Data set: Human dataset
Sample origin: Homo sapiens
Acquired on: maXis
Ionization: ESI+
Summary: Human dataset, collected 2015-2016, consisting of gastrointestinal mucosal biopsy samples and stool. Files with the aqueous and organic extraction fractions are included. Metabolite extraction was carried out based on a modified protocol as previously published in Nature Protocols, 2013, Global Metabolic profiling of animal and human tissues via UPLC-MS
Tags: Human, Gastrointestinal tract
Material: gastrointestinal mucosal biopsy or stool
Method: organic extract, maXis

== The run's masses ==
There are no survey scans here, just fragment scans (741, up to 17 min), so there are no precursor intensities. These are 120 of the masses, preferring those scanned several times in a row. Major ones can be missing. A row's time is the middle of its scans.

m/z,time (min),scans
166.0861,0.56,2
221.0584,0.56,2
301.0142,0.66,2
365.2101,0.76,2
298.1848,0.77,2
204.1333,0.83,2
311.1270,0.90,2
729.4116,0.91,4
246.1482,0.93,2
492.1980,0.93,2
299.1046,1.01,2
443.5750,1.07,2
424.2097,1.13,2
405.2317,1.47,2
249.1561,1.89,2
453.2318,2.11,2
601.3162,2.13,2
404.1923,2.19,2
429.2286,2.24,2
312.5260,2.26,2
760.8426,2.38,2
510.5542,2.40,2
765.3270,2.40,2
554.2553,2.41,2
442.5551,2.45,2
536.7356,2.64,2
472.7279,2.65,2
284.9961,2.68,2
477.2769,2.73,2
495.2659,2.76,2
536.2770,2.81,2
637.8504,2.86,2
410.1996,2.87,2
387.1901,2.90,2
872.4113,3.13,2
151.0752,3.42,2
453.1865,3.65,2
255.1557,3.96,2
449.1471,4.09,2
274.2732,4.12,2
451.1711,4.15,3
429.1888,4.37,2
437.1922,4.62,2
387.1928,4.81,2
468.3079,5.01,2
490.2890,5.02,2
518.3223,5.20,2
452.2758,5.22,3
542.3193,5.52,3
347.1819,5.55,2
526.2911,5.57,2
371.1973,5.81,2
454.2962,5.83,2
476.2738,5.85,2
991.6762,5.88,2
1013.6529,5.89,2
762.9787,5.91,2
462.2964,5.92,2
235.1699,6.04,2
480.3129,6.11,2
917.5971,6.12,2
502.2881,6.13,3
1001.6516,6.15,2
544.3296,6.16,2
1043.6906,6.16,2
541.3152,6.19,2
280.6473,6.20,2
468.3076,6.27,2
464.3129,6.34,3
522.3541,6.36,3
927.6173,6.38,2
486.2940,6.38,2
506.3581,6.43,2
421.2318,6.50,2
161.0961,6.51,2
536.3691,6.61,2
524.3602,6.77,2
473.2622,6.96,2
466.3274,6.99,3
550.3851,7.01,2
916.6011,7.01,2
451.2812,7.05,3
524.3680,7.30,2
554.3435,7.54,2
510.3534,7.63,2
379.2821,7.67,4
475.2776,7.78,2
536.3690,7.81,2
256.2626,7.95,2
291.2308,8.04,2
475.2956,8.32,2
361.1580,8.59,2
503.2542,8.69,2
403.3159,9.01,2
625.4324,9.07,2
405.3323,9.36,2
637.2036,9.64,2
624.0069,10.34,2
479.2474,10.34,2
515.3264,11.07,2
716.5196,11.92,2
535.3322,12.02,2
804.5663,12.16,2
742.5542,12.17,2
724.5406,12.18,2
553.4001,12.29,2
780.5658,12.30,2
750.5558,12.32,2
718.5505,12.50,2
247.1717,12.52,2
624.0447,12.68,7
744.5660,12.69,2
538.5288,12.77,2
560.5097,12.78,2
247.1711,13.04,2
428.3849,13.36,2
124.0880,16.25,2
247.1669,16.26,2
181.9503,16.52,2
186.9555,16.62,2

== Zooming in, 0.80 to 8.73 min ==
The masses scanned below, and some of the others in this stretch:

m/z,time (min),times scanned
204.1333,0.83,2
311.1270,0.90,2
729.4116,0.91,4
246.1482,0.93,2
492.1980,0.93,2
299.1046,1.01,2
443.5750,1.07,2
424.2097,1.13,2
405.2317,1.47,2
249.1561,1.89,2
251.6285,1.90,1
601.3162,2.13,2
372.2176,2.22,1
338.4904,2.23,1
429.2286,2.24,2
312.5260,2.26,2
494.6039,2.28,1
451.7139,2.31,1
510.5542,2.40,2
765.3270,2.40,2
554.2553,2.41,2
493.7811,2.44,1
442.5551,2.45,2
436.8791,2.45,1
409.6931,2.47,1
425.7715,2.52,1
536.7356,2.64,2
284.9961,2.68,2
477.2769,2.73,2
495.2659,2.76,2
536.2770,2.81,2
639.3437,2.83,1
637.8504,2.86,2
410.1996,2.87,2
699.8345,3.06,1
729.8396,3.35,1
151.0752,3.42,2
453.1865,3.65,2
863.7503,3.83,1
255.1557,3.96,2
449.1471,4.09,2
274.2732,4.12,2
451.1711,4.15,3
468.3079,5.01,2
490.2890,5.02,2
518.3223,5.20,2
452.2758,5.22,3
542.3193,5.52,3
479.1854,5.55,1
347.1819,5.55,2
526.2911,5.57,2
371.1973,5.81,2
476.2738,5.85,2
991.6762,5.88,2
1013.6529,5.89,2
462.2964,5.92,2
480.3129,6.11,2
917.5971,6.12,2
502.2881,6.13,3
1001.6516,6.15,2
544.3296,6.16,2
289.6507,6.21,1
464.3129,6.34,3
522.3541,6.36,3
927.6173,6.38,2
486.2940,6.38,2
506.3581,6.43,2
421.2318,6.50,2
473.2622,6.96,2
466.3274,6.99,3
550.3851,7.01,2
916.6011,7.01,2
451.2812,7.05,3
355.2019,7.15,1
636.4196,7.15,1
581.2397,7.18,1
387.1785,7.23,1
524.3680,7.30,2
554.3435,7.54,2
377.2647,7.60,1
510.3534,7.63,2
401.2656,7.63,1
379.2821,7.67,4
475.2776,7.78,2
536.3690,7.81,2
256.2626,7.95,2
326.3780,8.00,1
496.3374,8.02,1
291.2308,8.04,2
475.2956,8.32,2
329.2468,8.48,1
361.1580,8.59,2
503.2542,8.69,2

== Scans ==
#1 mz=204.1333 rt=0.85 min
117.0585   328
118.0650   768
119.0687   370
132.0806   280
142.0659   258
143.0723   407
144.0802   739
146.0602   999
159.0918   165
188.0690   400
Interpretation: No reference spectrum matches. No formula scored well.

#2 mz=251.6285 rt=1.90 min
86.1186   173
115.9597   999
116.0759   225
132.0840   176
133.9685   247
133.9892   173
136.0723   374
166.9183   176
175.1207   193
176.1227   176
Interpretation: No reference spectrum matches. No formula scored well.

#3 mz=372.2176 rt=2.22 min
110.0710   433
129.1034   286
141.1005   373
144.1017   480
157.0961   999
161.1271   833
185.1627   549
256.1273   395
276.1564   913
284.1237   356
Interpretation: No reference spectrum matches. No formula scored well. By mass alone: 129.1034 C6H13N2O+, 110.0710 C5H8N3+. Possible markers: 110.0710 (histidine immonium).

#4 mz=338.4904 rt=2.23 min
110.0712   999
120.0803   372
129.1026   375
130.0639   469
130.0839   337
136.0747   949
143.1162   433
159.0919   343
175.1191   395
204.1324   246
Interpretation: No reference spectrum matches. No formula scored well. By mass alone: 110.0712 C5H8N3+. Possible markers: 110.0712 (histidine immonium).

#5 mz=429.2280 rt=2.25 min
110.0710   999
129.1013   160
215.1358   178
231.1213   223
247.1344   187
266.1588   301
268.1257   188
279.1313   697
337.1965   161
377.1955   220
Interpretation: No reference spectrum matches. No formula scored well. By mass alone: 110.0710 C5H8N3+. Possible markers: 110.0710 (histidine immonium).

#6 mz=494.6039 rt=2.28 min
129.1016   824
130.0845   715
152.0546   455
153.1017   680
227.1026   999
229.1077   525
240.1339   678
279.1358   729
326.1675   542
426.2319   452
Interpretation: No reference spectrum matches. No formula scored well.

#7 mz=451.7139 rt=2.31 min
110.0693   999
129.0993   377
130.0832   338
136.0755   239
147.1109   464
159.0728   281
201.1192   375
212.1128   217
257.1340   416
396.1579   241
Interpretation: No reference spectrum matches. No formula scored well.

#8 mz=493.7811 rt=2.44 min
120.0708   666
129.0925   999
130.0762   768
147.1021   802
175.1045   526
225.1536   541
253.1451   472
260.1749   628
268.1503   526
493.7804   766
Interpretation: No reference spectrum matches. No formula scored well.

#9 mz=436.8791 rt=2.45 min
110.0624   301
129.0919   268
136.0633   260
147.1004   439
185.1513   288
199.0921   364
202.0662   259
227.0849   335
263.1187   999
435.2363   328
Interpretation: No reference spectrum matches. No formula scored well. By mass alone: 129.0919 C7H13O2+.

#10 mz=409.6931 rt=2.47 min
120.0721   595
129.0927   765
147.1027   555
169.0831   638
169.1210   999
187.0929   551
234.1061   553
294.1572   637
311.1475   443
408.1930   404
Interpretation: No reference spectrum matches. No formula scored well. By mass alone: 147.1027 C7H15O3+.

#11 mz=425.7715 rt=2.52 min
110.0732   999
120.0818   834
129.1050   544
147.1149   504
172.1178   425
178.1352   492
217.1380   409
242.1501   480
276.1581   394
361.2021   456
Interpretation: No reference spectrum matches. No formula scored well. By mass alone: 120.0818 C8H10N+. Possible markers: 120.0818 (phenylalanine immonium).

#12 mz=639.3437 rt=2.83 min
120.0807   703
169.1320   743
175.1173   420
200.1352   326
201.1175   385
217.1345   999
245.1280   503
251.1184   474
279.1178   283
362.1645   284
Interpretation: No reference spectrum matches. No formula scored well. By mass alone: 120.0807 C8H10N+. Possible markers: 120.0807 (phenylalanine immonium).

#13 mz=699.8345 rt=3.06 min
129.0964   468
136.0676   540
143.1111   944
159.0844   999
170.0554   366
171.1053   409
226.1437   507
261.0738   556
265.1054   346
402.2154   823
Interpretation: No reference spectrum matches. No formula scored well. By mass alone: 170.0554 C6H8N3O3+.

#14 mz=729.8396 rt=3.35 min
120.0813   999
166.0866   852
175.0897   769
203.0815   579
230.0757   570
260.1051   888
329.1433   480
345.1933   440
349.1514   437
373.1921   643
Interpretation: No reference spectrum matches. No formula scored well. By mass alone: 120.0813 C8H10N+. Possible markers: 120.0813 (phenylalanine immonium).

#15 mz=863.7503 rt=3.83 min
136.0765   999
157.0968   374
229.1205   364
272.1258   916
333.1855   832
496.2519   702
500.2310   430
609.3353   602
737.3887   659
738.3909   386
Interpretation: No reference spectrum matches. No formula scored well. By mass alone: 136.0765 C8H10NO+. Possible markers: 136.0765 (tyrosine immonium).

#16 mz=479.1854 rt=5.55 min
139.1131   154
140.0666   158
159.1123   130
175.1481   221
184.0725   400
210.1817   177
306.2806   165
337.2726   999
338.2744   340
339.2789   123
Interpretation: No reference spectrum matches. No formula scored well. By mass alone: 139.1131 C9H15O+.

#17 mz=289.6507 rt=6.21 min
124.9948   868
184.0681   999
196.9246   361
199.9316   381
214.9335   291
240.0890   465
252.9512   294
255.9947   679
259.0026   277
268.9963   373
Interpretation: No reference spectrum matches. No formula scored well.

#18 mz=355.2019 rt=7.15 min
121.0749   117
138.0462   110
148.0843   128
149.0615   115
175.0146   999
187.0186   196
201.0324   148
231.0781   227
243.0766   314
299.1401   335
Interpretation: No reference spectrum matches. Candidate ion formulas, none certain: C21H27N2O3+, score 0.29. Mass differences fit C4H8 to 299.1401.

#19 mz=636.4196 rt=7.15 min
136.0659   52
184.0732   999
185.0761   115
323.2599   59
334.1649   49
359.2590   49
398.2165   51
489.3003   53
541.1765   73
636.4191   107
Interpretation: Tentatively the lipid PC 24:1;O (C32H62NO9P, [M+H]+). A better scan would help confirm this.
Peaks:
636.4191 = precursor
489.3003 = C25H46O7P+ (C7H17NO2 lost)
323.2599 = C20H35O3+
184.0732 = C5H15NO4P+

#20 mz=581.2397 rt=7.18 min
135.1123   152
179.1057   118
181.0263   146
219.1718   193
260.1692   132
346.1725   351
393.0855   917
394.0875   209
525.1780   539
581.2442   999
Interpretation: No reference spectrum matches. No formula scored well. Mass differences fit C4H8 to 525.1780. By mass alone: 135.1123 C5H15N2O2+.

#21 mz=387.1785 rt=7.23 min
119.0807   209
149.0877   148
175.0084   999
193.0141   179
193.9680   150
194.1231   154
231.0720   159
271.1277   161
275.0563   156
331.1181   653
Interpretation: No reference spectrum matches. No formula scored well. Mass differences fit C4H8 to 331.1181. By mass alone: 119.0807 C4H11N2O2+.

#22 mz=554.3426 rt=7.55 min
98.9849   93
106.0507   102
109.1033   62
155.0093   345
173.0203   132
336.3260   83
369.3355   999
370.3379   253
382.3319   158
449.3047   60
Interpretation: Probably LPS 20:0, C26H52NO9P, as [M+H]+.
Peaks:
449.3047 = C23H46O6P+ (C3H7NO3 lost)
382.3319 = C23H44NO3+ (C3H9O6P lost)
369.3355 = C23H45O3+ (C3H8NO6P lost)
336.3260 = C22H42NO+
173.0203 = C3H10O6P+
106.0507 = C3H8NO3+
98.9849 = H4O4P+

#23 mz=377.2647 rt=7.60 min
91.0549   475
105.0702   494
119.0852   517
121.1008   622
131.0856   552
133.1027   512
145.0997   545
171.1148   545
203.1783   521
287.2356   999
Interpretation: Tentatively the lipid MG 18:2 (C21H38O4, [M+Na]+). This ion alone may not settle the call.
Peaks:
287.2356 = C18H32NaO+ (C3H6O3 lost)
131.0856 = C10H11+
121.1008 = C9H13+
119.0852 = C9H11+
105.0702 = C8H9+
91.0549 = C7H7+

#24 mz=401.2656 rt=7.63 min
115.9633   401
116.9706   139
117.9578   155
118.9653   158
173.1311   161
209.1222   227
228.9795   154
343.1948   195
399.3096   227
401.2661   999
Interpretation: Composition C23H38NaO4+; not identified further. This ion alone may not settle the call. Much of the strong signal is not assigned to this ion.

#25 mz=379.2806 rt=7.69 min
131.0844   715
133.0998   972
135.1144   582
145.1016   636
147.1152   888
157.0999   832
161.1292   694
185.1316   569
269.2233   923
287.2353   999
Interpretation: Best ion formula, uncertain: C23H39O4+. A better scan would help confirm this.

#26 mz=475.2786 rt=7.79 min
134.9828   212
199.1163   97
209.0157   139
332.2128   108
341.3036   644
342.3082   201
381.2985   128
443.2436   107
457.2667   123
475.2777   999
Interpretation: Likely formula C22H45O7P ([M+Na]+, ion C22H45NaO7P+).

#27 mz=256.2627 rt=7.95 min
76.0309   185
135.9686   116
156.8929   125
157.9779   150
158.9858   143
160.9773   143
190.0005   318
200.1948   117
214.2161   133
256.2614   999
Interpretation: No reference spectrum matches. No formula scored well. Mass differences fit C3H6 to 214.2161.

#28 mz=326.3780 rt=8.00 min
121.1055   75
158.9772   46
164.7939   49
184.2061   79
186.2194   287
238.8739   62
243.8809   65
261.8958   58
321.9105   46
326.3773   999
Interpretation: Best ion formula, uncertain: C22H48N+.

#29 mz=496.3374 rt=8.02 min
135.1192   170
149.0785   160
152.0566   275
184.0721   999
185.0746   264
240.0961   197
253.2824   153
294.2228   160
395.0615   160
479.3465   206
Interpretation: Lipid: LPC 16:0 (C24H50NO7P, [M+H]+).

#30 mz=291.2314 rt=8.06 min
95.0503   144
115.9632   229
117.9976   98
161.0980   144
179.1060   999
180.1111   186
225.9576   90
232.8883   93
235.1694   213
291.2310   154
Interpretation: Likely formula C19H30O2 ([M+H]+, ion C19H31O2+).
Peaks:
291.2310 = precursor
235.1694 = C15H23O2+ (C4H8 lost)
179.1060 = C11H15O2+ (C8H16 lost)
95.0503 = C6H7O+ (C13H24O lost)
Chance of each structure for C19H30O2 [M+H]+:
4-Androstenediol, CC12CCC(O)C=C1CCC1C2CCC2(C)C(O)CCC12 (0.07)
octyl 4-tert-butylbenzoate, CCCCCCCCOC(=O)c1ccc(C(C)(C)C)cc1 (0.05)
3-(3,5-ditert-butyl-4-hydroxyphenyl)-2,2-dimethylpropanal, CC(C)(C=O)Cc1cc(C(C)(C)C)c(O)c(C(C)(C)C)c1 (0.05)
other (0.83)

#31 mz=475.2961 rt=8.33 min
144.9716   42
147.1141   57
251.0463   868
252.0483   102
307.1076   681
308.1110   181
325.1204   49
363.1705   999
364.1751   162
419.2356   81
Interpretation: Likely formula C28H43O4P ([M+H]+, ion C28H44O4P+). Class: Organic phosphoric acids and derivatives.
Peaks:
419.2356 = C24H36O4P+ (C4H8 lost)
363.1705 = C20H28O4P+ (C8H16 lost)
251.0463 = C12H12O4P+

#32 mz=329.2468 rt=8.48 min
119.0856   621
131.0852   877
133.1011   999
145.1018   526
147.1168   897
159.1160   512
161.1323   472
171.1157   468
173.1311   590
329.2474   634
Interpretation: Composition C22H33O2+; not identified further.
Peaks:
329.2474 = precursor
161.1323 = C12H17+ (C10H16O2 lost)
147.1168 = C11H15+ (C11H18O2 lost)
145.1018 = C11H13+ (C11H20O2 lost)
133.1011 = C10H13+ (C12H20O2 lost)
131.0852 = C10H11+ (C12H22O2 lost)
119.0856 = C9H11+

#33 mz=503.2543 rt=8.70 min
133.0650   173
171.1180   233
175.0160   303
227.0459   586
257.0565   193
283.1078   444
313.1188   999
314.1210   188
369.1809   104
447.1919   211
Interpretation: Best ion formula, uncertain: C28H40O6P+.
Peaks:
447.1919 = C24H32O6P+ (C4H8 lost)
313.1188 = C15H22O5P+ (C13H18O lost)
257.0565 = C11H14O5P+
227.0459 = C10H12O4P+
175.0160 = C6H8O4P+
171.1180 = C13H15+
133.0650 = C9H9O+

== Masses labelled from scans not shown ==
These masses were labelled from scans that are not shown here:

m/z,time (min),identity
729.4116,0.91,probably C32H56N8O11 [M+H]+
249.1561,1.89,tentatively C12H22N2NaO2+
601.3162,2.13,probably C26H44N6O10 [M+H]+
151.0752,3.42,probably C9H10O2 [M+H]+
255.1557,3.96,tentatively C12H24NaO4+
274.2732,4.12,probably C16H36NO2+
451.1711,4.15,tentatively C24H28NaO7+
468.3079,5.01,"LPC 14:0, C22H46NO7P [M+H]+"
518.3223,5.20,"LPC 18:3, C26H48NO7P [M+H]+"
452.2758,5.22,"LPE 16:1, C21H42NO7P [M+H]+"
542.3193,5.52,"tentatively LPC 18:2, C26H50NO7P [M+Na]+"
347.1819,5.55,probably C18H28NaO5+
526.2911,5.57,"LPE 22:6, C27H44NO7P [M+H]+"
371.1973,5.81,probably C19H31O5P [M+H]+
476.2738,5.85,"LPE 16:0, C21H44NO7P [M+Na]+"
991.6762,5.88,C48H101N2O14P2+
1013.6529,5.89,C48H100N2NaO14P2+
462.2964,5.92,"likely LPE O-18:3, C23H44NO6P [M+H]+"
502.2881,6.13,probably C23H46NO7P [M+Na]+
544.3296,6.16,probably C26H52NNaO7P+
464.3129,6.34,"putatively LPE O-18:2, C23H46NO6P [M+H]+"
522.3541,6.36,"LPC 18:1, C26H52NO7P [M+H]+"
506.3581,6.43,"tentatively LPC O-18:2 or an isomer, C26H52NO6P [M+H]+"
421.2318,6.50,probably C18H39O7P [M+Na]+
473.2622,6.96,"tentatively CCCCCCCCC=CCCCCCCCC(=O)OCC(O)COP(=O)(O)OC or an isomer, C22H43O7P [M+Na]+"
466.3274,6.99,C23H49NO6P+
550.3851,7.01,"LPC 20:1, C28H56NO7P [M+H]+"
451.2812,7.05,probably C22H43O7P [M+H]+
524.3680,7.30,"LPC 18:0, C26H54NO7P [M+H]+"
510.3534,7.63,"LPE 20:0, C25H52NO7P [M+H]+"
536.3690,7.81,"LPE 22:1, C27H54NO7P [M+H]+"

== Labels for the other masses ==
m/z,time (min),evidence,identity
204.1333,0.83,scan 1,unknown
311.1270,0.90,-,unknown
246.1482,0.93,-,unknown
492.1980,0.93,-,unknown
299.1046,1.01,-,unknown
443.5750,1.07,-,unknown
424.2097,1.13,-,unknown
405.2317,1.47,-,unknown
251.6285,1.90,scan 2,unknown
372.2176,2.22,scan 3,unknown
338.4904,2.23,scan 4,unknown
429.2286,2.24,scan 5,unknown
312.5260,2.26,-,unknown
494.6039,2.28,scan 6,unknown
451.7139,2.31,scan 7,unknown
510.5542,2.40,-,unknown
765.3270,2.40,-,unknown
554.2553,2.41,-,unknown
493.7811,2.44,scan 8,unknown
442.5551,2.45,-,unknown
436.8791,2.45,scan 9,unknown
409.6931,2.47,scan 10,unknown
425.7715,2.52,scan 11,unknown
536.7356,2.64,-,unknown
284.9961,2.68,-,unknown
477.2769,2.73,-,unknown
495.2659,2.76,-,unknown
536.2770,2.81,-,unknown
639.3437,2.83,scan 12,unknown
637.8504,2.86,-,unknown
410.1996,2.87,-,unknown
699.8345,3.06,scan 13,unknown
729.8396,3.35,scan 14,unknown
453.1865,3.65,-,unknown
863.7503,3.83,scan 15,unknown
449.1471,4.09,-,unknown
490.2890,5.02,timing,probably [M+Na]+ of the molecule that gives 468.3079 (LPC 14:0)
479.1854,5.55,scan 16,unknown
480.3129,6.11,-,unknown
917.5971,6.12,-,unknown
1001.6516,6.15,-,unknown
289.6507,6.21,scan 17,unknown
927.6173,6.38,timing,probably [2M+H]+ of the molecule that gives 464.3129 (putatively LPE O-18:2)
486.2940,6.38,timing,probably [M+Na]+ of the molecule that gives 464.3129 (putatively LPE O-18:2)
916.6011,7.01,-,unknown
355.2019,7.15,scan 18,unknown
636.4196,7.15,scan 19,"tentatively PC 24:1;O, C32H62NO9P [M+H]+"
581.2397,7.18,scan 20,unknown
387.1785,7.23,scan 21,unknown
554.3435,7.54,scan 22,"likely LPS 20:0, C26H52NO9P [M+H]+"
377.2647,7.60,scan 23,"tentatively MG 18:2, C21H38O4 [M+Na]+"
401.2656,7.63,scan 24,probably C23H38NaO4+ (the spectrum may be mixed)
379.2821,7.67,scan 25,tentatively C23H39O4+
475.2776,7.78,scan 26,probably C22H45O7P [M+Na]+
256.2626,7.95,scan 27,unknown
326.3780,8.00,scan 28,tentatively C22H48N+
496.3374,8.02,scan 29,"LPC 16:0, C24H50NO7P [M+H]+"
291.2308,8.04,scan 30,probably C19H30O2 [M+H]+
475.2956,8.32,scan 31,probably C28H43O4P [M+H]+
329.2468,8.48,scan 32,C22H33O2+
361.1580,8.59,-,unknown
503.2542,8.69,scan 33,tentatively C28H40O6P+

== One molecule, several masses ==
- At 5.01 min, 2 masses probably come from one molecule, LPC 14:0 (C22H46NO7P): 468.3079 [M+H]+ and 490.2890 [M+Na]+.
- At 6.34 min, 3 masses probably come from one molecule, putatively LPE O-18:2 (C23H46NO6P): 464.3129 [M+H]+, 486.2940 [M+Na]+ and 927.6173 [2M+H]+.